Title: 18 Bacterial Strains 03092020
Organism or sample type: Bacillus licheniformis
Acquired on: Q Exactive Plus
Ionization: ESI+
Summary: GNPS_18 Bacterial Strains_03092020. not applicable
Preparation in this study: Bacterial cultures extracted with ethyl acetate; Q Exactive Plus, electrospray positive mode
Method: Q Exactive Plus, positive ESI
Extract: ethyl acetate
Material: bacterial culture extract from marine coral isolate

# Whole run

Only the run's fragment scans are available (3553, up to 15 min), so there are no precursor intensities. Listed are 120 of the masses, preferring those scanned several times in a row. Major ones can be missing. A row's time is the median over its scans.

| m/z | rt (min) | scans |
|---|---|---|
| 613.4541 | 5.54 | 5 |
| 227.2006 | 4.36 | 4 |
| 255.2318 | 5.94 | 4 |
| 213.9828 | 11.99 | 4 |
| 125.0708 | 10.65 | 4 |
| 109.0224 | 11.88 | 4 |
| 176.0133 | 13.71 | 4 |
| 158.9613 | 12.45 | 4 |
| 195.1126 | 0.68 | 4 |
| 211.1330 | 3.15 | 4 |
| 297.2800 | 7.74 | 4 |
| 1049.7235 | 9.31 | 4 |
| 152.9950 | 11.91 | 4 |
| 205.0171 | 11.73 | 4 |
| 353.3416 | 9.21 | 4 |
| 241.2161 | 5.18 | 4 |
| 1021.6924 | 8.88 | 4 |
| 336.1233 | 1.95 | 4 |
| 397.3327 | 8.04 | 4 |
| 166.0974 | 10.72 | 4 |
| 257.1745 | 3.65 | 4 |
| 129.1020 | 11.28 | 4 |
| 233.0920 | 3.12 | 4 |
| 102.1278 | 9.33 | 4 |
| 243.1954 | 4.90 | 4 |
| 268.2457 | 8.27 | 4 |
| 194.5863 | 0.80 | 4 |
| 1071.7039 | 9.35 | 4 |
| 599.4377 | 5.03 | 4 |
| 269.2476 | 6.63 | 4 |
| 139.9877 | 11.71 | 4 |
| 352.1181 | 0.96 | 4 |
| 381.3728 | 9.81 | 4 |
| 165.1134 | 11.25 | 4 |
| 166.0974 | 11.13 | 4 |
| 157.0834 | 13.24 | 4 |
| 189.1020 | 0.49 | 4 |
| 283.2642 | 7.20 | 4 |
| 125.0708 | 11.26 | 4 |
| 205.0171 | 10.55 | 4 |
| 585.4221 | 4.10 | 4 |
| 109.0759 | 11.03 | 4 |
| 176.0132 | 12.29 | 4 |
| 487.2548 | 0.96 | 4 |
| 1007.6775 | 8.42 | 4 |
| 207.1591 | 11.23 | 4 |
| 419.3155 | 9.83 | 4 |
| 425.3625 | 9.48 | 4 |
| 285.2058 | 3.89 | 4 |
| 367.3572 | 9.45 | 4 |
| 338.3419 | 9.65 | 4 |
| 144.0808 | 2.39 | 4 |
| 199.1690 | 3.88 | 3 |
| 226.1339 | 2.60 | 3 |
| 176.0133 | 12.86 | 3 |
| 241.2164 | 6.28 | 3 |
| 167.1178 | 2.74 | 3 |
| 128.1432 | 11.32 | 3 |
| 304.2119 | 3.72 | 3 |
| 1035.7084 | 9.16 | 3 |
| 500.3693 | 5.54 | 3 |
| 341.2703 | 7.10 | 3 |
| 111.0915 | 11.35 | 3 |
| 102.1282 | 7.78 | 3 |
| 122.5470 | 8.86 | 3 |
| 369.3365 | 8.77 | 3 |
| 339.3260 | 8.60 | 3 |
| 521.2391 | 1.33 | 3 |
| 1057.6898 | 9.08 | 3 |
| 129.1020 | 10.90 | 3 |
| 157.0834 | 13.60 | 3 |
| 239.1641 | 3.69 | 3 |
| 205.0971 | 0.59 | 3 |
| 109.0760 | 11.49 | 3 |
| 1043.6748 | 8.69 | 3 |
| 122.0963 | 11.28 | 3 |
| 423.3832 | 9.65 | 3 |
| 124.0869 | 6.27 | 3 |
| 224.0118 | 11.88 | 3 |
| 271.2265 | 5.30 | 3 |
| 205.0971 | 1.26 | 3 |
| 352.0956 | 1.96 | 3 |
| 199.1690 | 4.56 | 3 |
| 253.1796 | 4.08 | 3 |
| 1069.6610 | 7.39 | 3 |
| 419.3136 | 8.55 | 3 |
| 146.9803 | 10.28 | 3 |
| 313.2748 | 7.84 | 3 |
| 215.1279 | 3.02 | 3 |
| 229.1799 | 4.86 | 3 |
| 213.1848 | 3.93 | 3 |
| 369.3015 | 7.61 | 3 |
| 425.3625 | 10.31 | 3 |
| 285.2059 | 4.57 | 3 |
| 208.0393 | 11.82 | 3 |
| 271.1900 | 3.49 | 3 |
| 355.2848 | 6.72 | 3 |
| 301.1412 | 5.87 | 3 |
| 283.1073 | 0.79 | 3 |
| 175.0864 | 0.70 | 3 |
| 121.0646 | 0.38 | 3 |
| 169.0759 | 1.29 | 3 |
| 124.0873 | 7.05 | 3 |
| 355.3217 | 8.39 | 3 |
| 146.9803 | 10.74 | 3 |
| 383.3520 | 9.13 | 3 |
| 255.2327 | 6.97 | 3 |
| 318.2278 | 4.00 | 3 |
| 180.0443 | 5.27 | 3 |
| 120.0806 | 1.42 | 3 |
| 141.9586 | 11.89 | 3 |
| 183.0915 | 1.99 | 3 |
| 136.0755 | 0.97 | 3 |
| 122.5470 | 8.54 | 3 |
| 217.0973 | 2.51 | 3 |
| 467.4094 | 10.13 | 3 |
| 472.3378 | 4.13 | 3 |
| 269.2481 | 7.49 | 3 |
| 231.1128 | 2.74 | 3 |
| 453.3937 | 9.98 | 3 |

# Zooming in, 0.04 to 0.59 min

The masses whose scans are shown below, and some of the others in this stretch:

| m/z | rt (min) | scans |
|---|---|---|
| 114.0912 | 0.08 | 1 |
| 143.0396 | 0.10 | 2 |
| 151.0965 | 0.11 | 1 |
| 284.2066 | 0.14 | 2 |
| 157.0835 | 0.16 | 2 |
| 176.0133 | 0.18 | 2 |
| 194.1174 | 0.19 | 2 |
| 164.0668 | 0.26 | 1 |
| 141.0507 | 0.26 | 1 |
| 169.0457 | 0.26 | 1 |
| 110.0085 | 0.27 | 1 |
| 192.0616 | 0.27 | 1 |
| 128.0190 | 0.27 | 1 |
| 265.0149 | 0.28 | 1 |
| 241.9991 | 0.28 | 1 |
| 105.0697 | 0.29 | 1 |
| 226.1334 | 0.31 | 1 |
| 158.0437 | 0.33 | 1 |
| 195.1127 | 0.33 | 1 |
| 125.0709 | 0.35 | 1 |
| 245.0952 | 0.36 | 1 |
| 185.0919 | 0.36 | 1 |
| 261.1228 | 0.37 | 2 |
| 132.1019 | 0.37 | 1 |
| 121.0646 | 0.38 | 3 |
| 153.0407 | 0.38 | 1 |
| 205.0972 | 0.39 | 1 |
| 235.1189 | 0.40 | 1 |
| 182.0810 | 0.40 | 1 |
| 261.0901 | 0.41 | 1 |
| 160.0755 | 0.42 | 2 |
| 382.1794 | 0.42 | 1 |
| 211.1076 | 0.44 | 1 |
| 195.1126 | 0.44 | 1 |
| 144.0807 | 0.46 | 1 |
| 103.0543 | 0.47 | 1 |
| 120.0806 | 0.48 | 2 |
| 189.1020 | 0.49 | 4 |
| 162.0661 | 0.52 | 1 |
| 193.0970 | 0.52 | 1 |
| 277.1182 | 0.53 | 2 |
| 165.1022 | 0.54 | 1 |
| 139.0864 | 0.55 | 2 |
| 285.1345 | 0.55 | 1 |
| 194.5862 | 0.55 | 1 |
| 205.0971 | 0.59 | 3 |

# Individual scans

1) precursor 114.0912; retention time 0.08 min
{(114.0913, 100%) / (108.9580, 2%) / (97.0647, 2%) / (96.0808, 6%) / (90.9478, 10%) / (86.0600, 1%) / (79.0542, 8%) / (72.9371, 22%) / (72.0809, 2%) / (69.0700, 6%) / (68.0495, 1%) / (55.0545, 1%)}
Composition C6H12NO+; not identified further. Possibly formed in the source.

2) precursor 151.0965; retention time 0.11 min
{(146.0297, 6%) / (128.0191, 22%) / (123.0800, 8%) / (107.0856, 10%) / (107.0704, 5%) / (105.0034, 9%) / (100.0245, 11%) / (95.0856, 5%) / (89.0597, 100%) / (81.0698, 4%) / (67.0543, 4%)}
C6H15O4+; most likely C6H14O4 as [M+H]+. No structure assigned. Confidence 0.98.
Ranked candidates for C6H14O4 [M+H]+:
  Triethylene glycol, OCCOCCOCCO 0.63
  not listed 0.37
Peaks:
  67.0543 C5H7+
  89.0597 C4H9O2+ (C2H6O2 lost)
  107.0704 C4H11O3+ (C2H4O lost)

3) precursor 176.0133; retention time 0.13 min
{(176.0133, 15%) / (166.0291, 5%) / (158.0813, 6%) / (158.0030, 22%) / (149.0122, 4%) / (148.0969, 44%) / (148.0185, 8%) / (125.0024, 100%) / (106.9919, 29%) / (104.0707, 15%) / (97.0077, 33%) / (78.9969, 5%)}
Neutral losses: H2O to 158.0030. Formula: undetermined. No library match.

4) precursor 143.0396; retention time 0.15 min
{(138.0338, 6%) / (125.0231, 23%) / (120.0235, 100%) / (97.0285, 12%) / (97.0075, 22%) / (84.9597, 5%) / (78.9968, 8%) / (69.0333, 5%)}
Low-mass fragments fit 69.0333 C4H5O+. Formula: undetermined. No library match.

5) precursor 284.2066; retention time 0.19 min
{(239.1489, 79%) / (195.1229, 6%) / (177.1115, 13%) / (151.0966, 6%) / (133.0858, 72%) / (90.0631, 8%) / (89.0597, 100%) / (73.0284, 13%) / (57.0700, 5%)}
C12H30NO6+; most likely C12H26O6 as [M+NH4]+. No structure assigned. Confidence 0.92.
Ranked candidates for C12H26O6 [M+NH4]+:
  3,6,9,12,15-Pentaoxaheptadecan-1-ol, CCOCCOCCOCCOCCOCCO 0.34
  not listed 0.66
Peaks:
  57.0700 C4H9+
  73.0284 C3H5O2+
  89.0597 C4H9O2+
  133.0858 C6H13O3+
  151.0966 C6H15O4+
  195.1229 C8H19O5+ (C4H11NO lost)
  239.1489 C10H23O6+ (C2H7N lost)

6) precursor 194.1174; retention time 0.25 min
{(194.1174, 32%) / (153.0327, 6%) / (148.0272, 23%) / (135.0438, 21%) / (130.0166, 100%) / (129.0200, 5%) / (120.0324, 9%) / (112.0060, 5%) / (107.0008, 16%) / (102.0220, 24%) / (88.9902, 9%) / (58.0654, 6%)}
Best ion formula, uncertain: C11H16NO2+. Some main peaks are unassigned, so the spectrum may be mixed.

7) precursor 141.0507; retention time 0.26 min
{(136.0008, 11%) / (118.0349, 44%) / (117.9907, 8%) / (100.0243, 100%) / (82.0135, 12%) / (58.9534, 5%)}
Reads as magnesium adduct ion (MgC4H9N2O2+). Confidence 0.76.

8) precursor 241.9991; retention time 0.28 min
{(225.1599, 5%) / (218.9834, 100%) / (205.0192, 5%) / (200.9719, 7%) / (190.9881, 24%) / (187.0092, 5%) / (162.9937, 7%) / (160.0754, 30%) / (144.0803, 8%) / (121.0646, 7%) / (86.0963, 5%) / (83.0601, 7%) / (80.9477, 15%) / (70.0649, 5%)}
Formula: undetermined. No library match.

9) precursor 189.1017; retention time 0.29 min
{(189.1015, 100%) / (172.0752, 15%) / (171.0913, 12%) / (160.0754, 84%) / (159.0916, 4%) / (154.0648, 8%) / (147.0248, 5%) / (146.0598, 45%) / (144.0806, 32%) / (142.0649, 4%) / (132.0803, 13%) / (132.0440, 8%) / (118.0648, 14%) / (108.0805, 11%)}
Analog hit: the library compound | Oc1ccc(C2NCCc3c2[nH]c2ccccc32)cc1 | [M+H]+ | delta -76.0313 | -C6H4. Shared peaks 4, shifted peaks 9. Likely C11H12N2O, observed as [M+H]+. The formula is firmer than the structure.
Peaks:
  118.0648 C8H8N+ (C3H5NO lost)
  132.0803 C9H10N+ (C2H3NO lost)
  142.0649 C10H8N+ (CH5NO lost)
  144.0806 C10H10N+ (CH3NO lost)
  146.0598 C9H8NO+ (C2H5N lost)
  154.0648 C11H8N+ (H2O + NH3 lost)
  159.0916 C10H11N2+ (CH2O lost)
  160.0754 C10H10NO+ (CH3N lost)
  172.0752 C11H10NO+ (NH3 lost)
  189.1015 C11H13N2O+ (precursor)

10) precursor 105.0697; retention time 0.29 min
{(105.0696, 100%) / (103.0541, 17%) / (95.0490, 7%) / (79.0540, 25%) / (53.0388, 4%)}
Composition C8H9+; not identified further. Confidence 1.00.
Peaks:
  53.0388 C4H5+ (C4H4 lost)
  79.0540 C6H7+ (C2H2 lost)
  105.0696 C8H9+ (precursor)

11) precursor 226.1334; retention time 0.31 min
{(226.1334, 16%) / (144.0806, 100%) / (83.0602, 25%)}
C14H16N3+; most likely C14H15N3 as [M+H]+. No structure assigned. Confidence 0.92.
Peaks:
  83.0602 C4H7N2+
  144.0806 C10H10N+ (C4H6N2 lost)
  226.1334 C14H16N3+ (precursor)

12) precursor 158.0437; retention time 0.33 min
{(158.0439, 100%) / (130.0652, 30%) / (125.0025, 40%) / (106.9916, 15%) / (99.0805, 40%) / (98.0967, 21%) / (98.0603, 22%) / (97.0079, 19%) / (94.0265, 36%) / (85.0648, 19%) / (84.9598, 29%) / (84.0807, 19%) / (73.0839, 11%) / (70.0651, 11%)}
Neutral losses: CH2O2 + H2O to 94.0265. Low-mass fragments fit 98.0603 C5H8NO+, 70.0651 C4H8N+. Formula: undetermined. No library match.

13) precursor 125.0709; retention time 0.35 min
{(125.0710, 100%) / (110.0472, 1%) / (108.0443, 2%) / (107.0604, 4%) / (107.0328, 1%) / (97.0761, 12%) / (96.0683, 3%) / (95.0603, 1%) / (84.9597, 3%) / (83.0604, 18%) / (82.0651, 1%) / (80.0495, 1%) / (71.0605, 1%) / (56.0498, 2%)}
Composition C6H9N2O+; not identified further. Confidence 1.00.
Peaks:
  56.0498 C3H6N+ (C3H3NO lost)
  71.0605 C3H7N2+ (C3H2O lost)
  80.0495 C5H6N+ (CH3NO lost)
  82.0651 C5H8N+ (HNCO lost)
  83.0604 C4H7N2+ (C2H2O lost)
  95.0603 C5H7N2+ (CH2O lost)
  97.0761 C5H9N2+ (CO lost)
  107.0604 C6H7N2+ (H2O lost)
  108.0443 C6H6NO+ (NH3 lost)
  125.0710 C6H9N2O+ (precursor)

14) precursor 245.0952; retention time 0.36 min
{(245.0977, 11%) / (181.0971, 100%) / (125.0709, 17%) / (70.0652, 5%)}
Composition C10H17N2O3S+; not identified further. Confidence 1.00. Likely class: Carboxylic acids and derivatives.
Peaks:
  70.0652 C4H8N+
  125.0709 C6H9N2O+
  181.0971 C9H13N2O2+ (CH4OS lost)
  245.0977 C10H17N2O3S+ (precursor)

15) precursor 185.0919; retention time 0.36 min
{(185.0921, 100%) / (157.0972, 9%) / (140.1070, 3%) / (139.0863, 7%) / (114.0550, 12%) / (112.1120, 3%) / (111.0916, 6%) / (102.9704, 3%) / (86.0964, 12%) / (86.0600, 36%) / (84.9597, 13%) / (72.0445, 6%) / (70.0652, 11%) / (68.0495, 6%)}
Composition C8H13N2O3+; not identified further. Confidence 1.00. Likely class: Carboxylic acids and derivatives.
Ranked candidates for C8H12N2O3 [M+H]+:
  S,R,R-cyclo(Ala, OHPro), CC1N=C(O)C2CC(O)CN2C1=O 0.23
  O=C1NC(CO)C(=O)N2CCCC12 0.04
  not listed 0.73
Peaks:
  68.0495 C4H6N+
  70.0652 C4H8N+
  72.0445 C3H6NO+
  86.0600 C4H8NO+ (C4H5NO2 lost)
  86.0964 C5H12N+ (C3HNO3 lost)
  111.0916 C6H11N2+ (C2H2O3 lost)
  114.0550 C5H8NO2+ (C3H5NO lost)
  139.0863 C7H11N2O+ (CH2O2 lost)
  157.0972 C7H13N2O2+ (CO lost)
  185.0921 C8H13N2O3+ (precursor)

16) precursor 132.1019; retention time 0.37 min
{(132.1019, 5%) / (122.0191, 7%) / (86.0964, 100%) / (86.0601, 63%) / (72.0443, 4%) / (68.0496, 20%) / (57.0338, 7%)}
[M+H]+ of C6H13NO2; probably Leucine, CC(C)CC(N)C(=O)O or a near isomer. Confidence 0.79.
Peaks:
  57.0338 C3H5O+ (C3H9NO lost)
  68.0496 C4H6N+
  72.0443 C3H6NO+ (C3H8O lost)
  86.0601 C4H8NO+ (C2H6O lost)
  86.0964 C5H12N+ (CH2O2 lost)
  132.1019 C6H14NO2+ (precursor)

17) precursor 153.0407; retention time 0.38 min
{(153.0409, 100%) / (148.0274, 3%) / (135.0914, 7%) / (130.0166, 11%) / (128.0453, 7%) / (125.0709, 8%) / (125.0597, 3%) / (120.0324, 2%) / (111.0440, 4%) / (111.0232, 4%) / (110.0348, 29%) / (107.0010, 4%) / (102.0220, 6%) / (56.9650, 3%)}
C5H5N4O2+; most likely C5H4N4O2 as [M+H]+. No structure assigned.

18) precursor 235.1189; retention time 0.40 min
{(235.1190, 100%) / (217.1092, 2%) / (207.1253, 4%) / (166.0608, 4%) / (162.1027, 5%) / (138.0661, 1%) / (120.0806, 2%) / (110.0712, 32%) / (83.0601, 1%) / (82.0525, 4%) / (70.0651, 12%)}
Composition C11H15N4O2+; not identified further. Confidence 1.00. Likely class: Carboxylic acids and derivatives.
Peaks:
  70.0651 C4H8N+
  83.0601 C4H7N2+
  110.0712 C5H8N3+
  120.0806 C8H10N+
  138.0661 C6H8N3O+ (C5H7NO lost)
  162.1027 C9H12N3+ (C2H3NO2 lost)
  166.0608 C7H8N3O2+ (C4H7N lost)
  217.1092 C11H13N4O+ (H2O lost)
  235.1190 C11H15N4O2+ (precursor)

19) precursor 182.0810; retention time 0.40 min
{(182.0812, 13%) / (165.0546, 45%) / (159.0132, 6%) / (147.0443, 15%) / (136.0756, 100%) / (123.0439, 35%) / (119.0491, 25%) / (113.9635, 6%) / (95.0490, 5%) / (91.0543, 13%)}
Composition C9H12NO3+; not identified further. Confidence 1.00. Likely class: Carboxylic acids and derivatives.
Peaks:
  91.0543 C7H7+ (C2H5NO3 lost)
  95.0490 C6H7O+ (C3H5NO2 lost)
  119.0491 C8H7O+ (CH5NO2 lost)
  123.0439 C7H7O2+ (C2H5NO lost)
  136.0756 C8H10NO+ (CH2O2 lost)
  147.0443 C9H7O2+ (H2O + NH3 lost)
  165.0546 C9H9O3+ (NH3 lost)
  182.0812 C9H12NO3+ (precursor)

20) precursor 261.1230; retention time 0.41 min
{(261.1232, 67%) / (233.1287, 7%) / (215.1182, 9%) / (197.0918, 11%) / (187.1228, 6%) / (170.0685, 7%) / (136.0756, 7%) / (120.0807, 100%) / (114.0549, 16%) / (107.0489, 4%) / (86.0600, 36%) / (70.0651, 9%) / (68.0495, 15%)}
C14H17N2O3+; most likely C14H16N2O3 as [M+H]+. No structure assigned. Confidence 0.91.
Peaks:
  68.0495 C4H6N+
  70.0651 C4H8N+
  86.0600 C4H8NO+
  107.0489 C7H7O+
  114.0549 C5H8NO2+
  120.0807 C8H10N+
  136.0756 C8H10NO+
  187.1228 C12H15N2+ (C2H2O3 lost)
  197.0918 C9H13N2O3+ (C5H4 lost)
  215.1182 C13H15N2O+ (CH2O2 lost)
  233.1287 C13H17N2O2+ (CO lost)
  261.1232 C14H17N2O3+ (precursor)

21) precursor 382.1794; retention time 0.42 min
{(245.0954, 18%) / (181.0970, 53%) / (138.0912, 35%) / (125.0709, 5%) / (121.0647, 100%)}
C18H28N3O4S+; most likely C18H27N3O4S as [M+H]+. No structure assigned. Confidence 0.72.
Peaks:
  121.0647 C8H9O+
  125.0709 C6H9N2O+
  138.0912 C8H12NO+
  181.0970 C9H13N2O2+
  245.0954 C10H17N2O3S+

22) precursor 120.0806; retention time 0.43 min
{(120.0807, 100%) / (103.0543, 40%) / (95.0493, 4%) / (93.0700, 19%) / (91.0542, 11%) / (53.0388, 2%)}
Composition C8H10N+; not identified further. Confidence 1.00.
Peaks:
  53.0388 C4H5+ (C4H5N lost)
  91.0542 C7H7+ (CH3N lost)
  93.0700 C7H9+ (HCN lost)
  103.0543 C8H7+ (NH3 lost)
  120.0807 C8H10N+ (precursor)

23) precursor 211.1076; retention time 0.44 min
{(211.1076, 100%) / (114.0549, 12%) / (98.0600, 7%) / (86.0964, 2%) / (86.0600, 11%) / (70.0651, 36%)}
Tentatively Cyclic-Pro-hyp, O=C1C2CC(O)CN2C(=O)C2CCCN12 or a related isomer (C10H14N2O3, [M+H]+). Confidence 0.60. Likely class: Carboxylic acids and derivatives.
Peaks:
  70.0651 C4H8N+
  86.0600 C4H8NO+
  86.0964 C5H12N+
  98.0600 C5H8NO+
  114.0549 C5H8NO2+ (C5H7NO lost)
  211.1076 C10H15N2O3+ (precursor)

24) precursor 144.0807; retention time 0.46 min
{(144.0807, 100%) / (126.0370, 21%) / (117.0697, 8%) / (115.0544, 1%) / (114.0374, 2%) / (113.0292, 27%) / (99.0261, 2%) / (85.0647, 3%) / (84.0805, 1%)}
Best ion formula, uncertain: C10H10N+. Possibly formed in the source.

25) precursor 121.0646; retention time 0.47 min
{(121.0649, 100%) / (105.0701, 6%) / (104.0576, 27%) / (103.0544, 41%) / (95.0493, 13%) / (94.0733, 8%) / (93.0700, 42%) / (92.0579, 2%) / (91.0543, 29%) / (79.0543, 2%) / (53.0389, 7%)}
Composition C8H9O+; not identified further. Confidence 0.99.
Peaks:
  53.0389 C4H5+ (C4H4O lost)
  79.0543 C6H7+ (C2H2O lost)
  91.0543 C7H7+ (CH2O lost)
  93.0700 C7H9+ (CO lost)
  95.0493 C6H7O+ (C2H2 lost)
  103.0544 C8H7+ (H2O lost)
  121.0649 C8H9O+ (precursor)

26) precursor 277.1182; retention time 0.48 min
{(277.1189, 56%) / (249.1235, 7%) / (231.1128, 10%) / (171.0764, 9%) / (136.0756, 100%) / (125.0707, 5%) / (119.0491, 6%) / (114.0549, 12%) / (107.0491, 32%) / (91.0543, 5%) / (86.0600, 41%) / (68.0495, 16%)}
Composition C14H17N2O4+; not identified further. Confidence 1.00.
Peaks:
  68.0495 C4H6N+
  86.0600 C4H8NO+
  91.0543 C7H7+
  107.0491 C7H7O+
  114.0549 C5H8NO2+
  119.0491 C8H7O+
  125.0707 C6H9N2O+
  136.0756 C8H10NO+
  171.0764 C7H11N2O3+
  231.1128 C13H15N2O2+ (CH2O2 lost)
  249.1235 C13H17N2O3+ (CO lost)
  277.1189 C14H17N2O4+ (precursor)

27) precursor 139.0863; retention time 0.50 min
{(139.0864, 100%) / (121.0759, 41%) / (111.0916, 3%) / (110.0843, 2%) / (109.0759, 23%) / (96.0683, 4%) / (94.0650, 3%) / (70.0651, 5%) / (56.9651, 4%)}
C7H11N2O+; most likely C7H10N2O as [M+H]+. No structure assigned. Confidence 0.90.
Ranked candidates for C7H10N2O [M+H]+:
  2-(3-methylpyrazin-2-yl)ethanol, Cc1nccnc1CCO 0.30
  2-(6-methylpyrazin-2-yl)ethanol, Cc1cncc(CCO)n1 0.21
  2-(5-methylpyrazin-2-yl)ethanol, Cc1cnc(CCO)cn1 0.05
  3-(2-methyl-1H-imidazol-5-yl)prop-2-en-1-ol, Cc1ncc(C=CCO)[nH]1 0.03
  not listed 0.41
Peaks:
  70.0651 C4H8N+ (C3H3NO lost)
  94.0650 C6H8N+ (CH3NO lost)
  109.0759 C6H9N2+ (CH2O lost)
  111.0916 C6H11N2+ (CO lost)
  121.0759 C7H9N2+ (H2O lost)
  139.0864 C7H11N2O+ (precursor)

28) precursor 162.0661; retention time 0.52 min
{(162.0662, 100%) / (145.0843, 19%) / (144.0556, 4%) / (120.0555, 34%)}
C8H8N3O+; most likely C8H7N3O as [M+H]+. No structure assigned. Confidence 0.82.
Peaks:
  120.0555 C6H6N3+ (C2H2O lost)
  144.0556 C8H6N3+ (H2O lost)
  162.0662 C8H8N3O+ (precursor)

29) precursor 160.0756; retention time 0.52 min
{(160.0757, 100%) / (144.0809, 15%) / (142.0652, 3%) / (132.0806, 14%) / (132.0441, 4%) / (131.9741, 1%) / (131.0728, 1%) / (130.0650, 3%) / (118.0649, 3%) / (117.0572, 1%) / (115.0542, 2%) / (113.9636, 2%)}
Composition C10H10NO+; not identified further. Possibly formed in the source. Confidence 1.00.
Peaks:
  115.0542 C9H7+ (CH3NO lost)
  118.0649 C8H8N+ (C2H2O lost)
  130.0650 C9H8N+ (CH2O lost)
  132.0441 C8H6NO+ (C2H4 lost)
  132.0806 C9H10N+ (CO lost)
  142.0652 C10H8N+ (H2O lost)
  160.0757 C10H10NO+ (precursor)

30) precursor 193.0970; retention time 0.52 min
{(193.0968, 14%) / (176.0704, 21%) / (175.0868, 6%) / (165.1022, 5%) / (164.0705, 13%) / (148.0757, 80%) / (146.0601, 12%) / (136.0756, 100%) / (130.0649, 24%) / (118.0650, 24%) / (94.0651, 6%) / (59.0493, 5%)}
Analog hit: Formylkynurenine | NC(CC(=O)c1ccccc1NC=O)C(=O)O | [M+H]+ | delta -43.9898 | -CO2. 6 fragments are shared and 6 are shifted. Ion C10H13N2O2+, neutral C10H12N2O2. Treat the relationship as a lead only.
Peaks:
  94.0651 C6H8N+ (C4H5NO2 lost)
  118.0650 C8H8N+ (C2H5NO2 lost)
  130.0649 C9H8N+ (CH5NO2 lost)
  136.0756 C8H10NO+ (C2H3NO lost)
  146.0601 C9H8NO+ (CH5NO lost)
  148.0757 C9H10NO+ (CH3NO lost)
  164.0705 C9H10NO2+ (CH3N lost)
  176.0704 C10H10NO2+ (NH3 lost)
  193.0968 C10H13N2O2+ (precursor)

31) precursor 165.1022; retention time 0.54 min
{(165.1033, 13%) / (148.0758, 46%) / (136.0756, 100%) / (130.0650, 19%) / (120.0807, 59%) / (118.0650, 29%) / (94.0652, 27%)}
[M+H]+ of C9H12N2O, probably Kynuramine, NCCC(=O)c1ccccc1N. Confidence 0.79. Likely class: Organooxygen compounds.
Ranked candidates for C9H12N2O [M+H]+:
  Kynuramine, NCCC(=O)c1ccccc1N 0.79
  not listed 0.21
Peaks:
  94.0652 C6H8N+ (*c1ccccc1N)
  118.0650 C8H8N+ (CH5NO lost)
  120.0807 C8H10N+ (CH3NO lost)
  130.0650 C9H8N+ (H2O + NH3 lost)
  136.0756 C8H10NO+ (CH3N lost)
  148.0758 C9H10NO+ (NH3 lost)
  165.1033 C9H13N2O+ (precursor)

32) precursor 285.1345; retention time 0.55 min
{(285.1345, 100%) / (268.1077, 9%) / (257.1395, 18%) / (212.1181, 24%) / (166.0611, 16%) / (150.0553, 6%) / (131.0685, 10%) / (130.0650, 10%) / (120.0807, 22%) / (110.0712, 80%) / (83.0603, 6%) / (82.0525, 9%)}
[M+H]+ of C15H16N4O2; probably CYCLO(-HIS-PHE), O=C1NC(Cc2cnc[nH]2)C(=O)NC1Cc1ccccc1 or a near isomer. Confidence 0.71. Likely class: Carboxylic acids and derivatives.
Peaks:
  83.0603 C4H7N2+
  110.0712 C5H8N3+
  120.0807 C8H10N+
  130.0650 C9H8N+
  150.0553 C8H8NO2+
  166.0611 C7H8N3O2+
  212.1181 C13H14N3+ (C2H3NO2 lost)
  257.1395 C14H17N4O+ (CO lost)
  268.1077 C15H14N3O2+ (NH3 lost)
  285.1345 C15H17N4O2+ (precursor)

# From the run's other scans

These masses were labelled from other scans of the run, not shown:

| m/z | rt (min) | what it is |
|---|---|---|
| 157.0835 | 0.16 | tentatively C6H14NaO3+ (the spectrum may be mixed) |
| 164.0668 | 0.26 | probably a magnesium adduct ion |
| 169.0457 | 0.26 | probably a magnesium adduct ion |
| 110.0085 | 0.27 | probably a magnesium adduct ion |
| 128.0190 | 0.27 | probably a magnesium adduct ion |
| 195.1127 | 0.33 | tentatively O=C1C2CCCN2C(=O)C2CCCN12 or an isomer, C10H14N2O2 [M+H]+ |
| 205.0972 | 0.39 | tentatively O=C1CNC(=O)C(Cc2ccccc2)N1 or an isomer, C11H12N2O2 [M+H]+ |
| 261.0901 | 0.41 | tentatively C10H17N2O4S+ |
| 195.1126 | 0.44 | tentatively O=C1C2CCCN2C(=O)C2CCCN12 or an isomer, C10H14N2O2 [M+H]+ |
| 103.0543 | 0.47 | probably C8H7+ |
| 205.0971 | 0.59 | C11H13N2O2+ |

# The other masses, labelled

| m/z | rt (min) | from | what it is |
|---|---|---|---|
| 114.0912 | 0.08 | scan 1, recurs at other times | probably C6H12NO+ (perhaps background, or a peak's tail) |
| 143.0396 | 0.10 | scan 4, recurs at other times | unassigned (perhaps background, or a peak's tail) |
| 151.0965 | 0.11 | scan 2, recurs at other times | probably C6H14O4 [M+H]+ (perhaps background, or a peak's tail) |
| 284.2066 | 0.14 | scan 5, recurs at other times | probably C12H26O6 [M+NH4]+ (perhaps background, or a peak's tail) |
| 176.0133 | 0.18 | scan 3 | unassigned |
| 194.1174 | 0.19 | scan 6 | tentatively C11H16NO2+ (the spectrum may be mixed) |
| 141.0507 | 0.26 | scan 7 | probably a magnesium adduct ion |
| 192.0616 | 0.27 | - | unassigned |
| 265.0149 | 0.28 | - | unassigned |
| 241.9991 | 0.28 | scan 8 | unassigned |
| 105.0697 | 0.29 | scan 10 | C8H9+ |
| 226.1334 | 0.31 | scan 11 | probably C14H15N3 [M+H]+ |
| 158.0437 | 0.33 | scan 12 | unassigned |
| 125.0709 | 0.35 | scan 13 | C6H9N2O+ |
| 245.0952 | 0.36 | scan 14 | C10H17N2O3S+ |
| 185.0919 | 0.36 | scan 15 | C8H13N2O3+ |
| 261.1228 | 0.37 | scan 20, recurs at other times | probably C14H16N2O3 [M+H]+ (perhaps background, or a peak's tail) |
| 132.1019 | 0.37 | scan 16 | likely Leucine or an isomer, C6H13NO2 [M+H]+ |
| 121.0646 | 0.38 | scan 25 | C8H9O+ |
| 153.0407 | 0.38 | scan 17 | probably C5H4N4O2 [M+H]+ |
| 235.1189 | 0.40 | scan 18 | C11H15N4O2+ |
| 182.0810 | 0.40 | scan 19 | C9H12NO3+ |
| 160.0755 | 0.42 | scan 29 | C10H10NO+ |
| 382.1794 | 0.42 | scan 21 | probably C18H27N3O4S [M+H]+ |
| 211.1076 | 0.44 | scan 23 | tentatively Cyclic-Pro-hyp or an isomer, C10H14N2O3 [M+H]+ |
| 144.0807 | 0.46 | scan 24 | tentatively C10H10N+ |
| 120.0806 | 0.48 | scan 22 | C8H10N+ |
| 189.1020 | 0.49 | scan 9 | probably C11H12N2O [M+H]+ |
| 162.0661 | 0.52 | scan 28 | probably C8H7N3O [M+H]+ |
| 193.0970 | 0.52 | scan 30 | probably C10H12N2O2 [M+H]+ |
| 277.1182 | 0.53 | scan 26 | C14H17N2O4+ |
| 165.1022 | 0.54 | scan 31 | likely Kynuramine, C9H12N2O [M+H]+ |
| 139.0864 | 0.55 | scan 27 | probably C7H10N2O [M+H]+ |
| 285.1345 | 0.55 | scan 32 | likely CYCLO(-HIS-PHE) or an isomer, C15H16N4O2 [M+H]+ |
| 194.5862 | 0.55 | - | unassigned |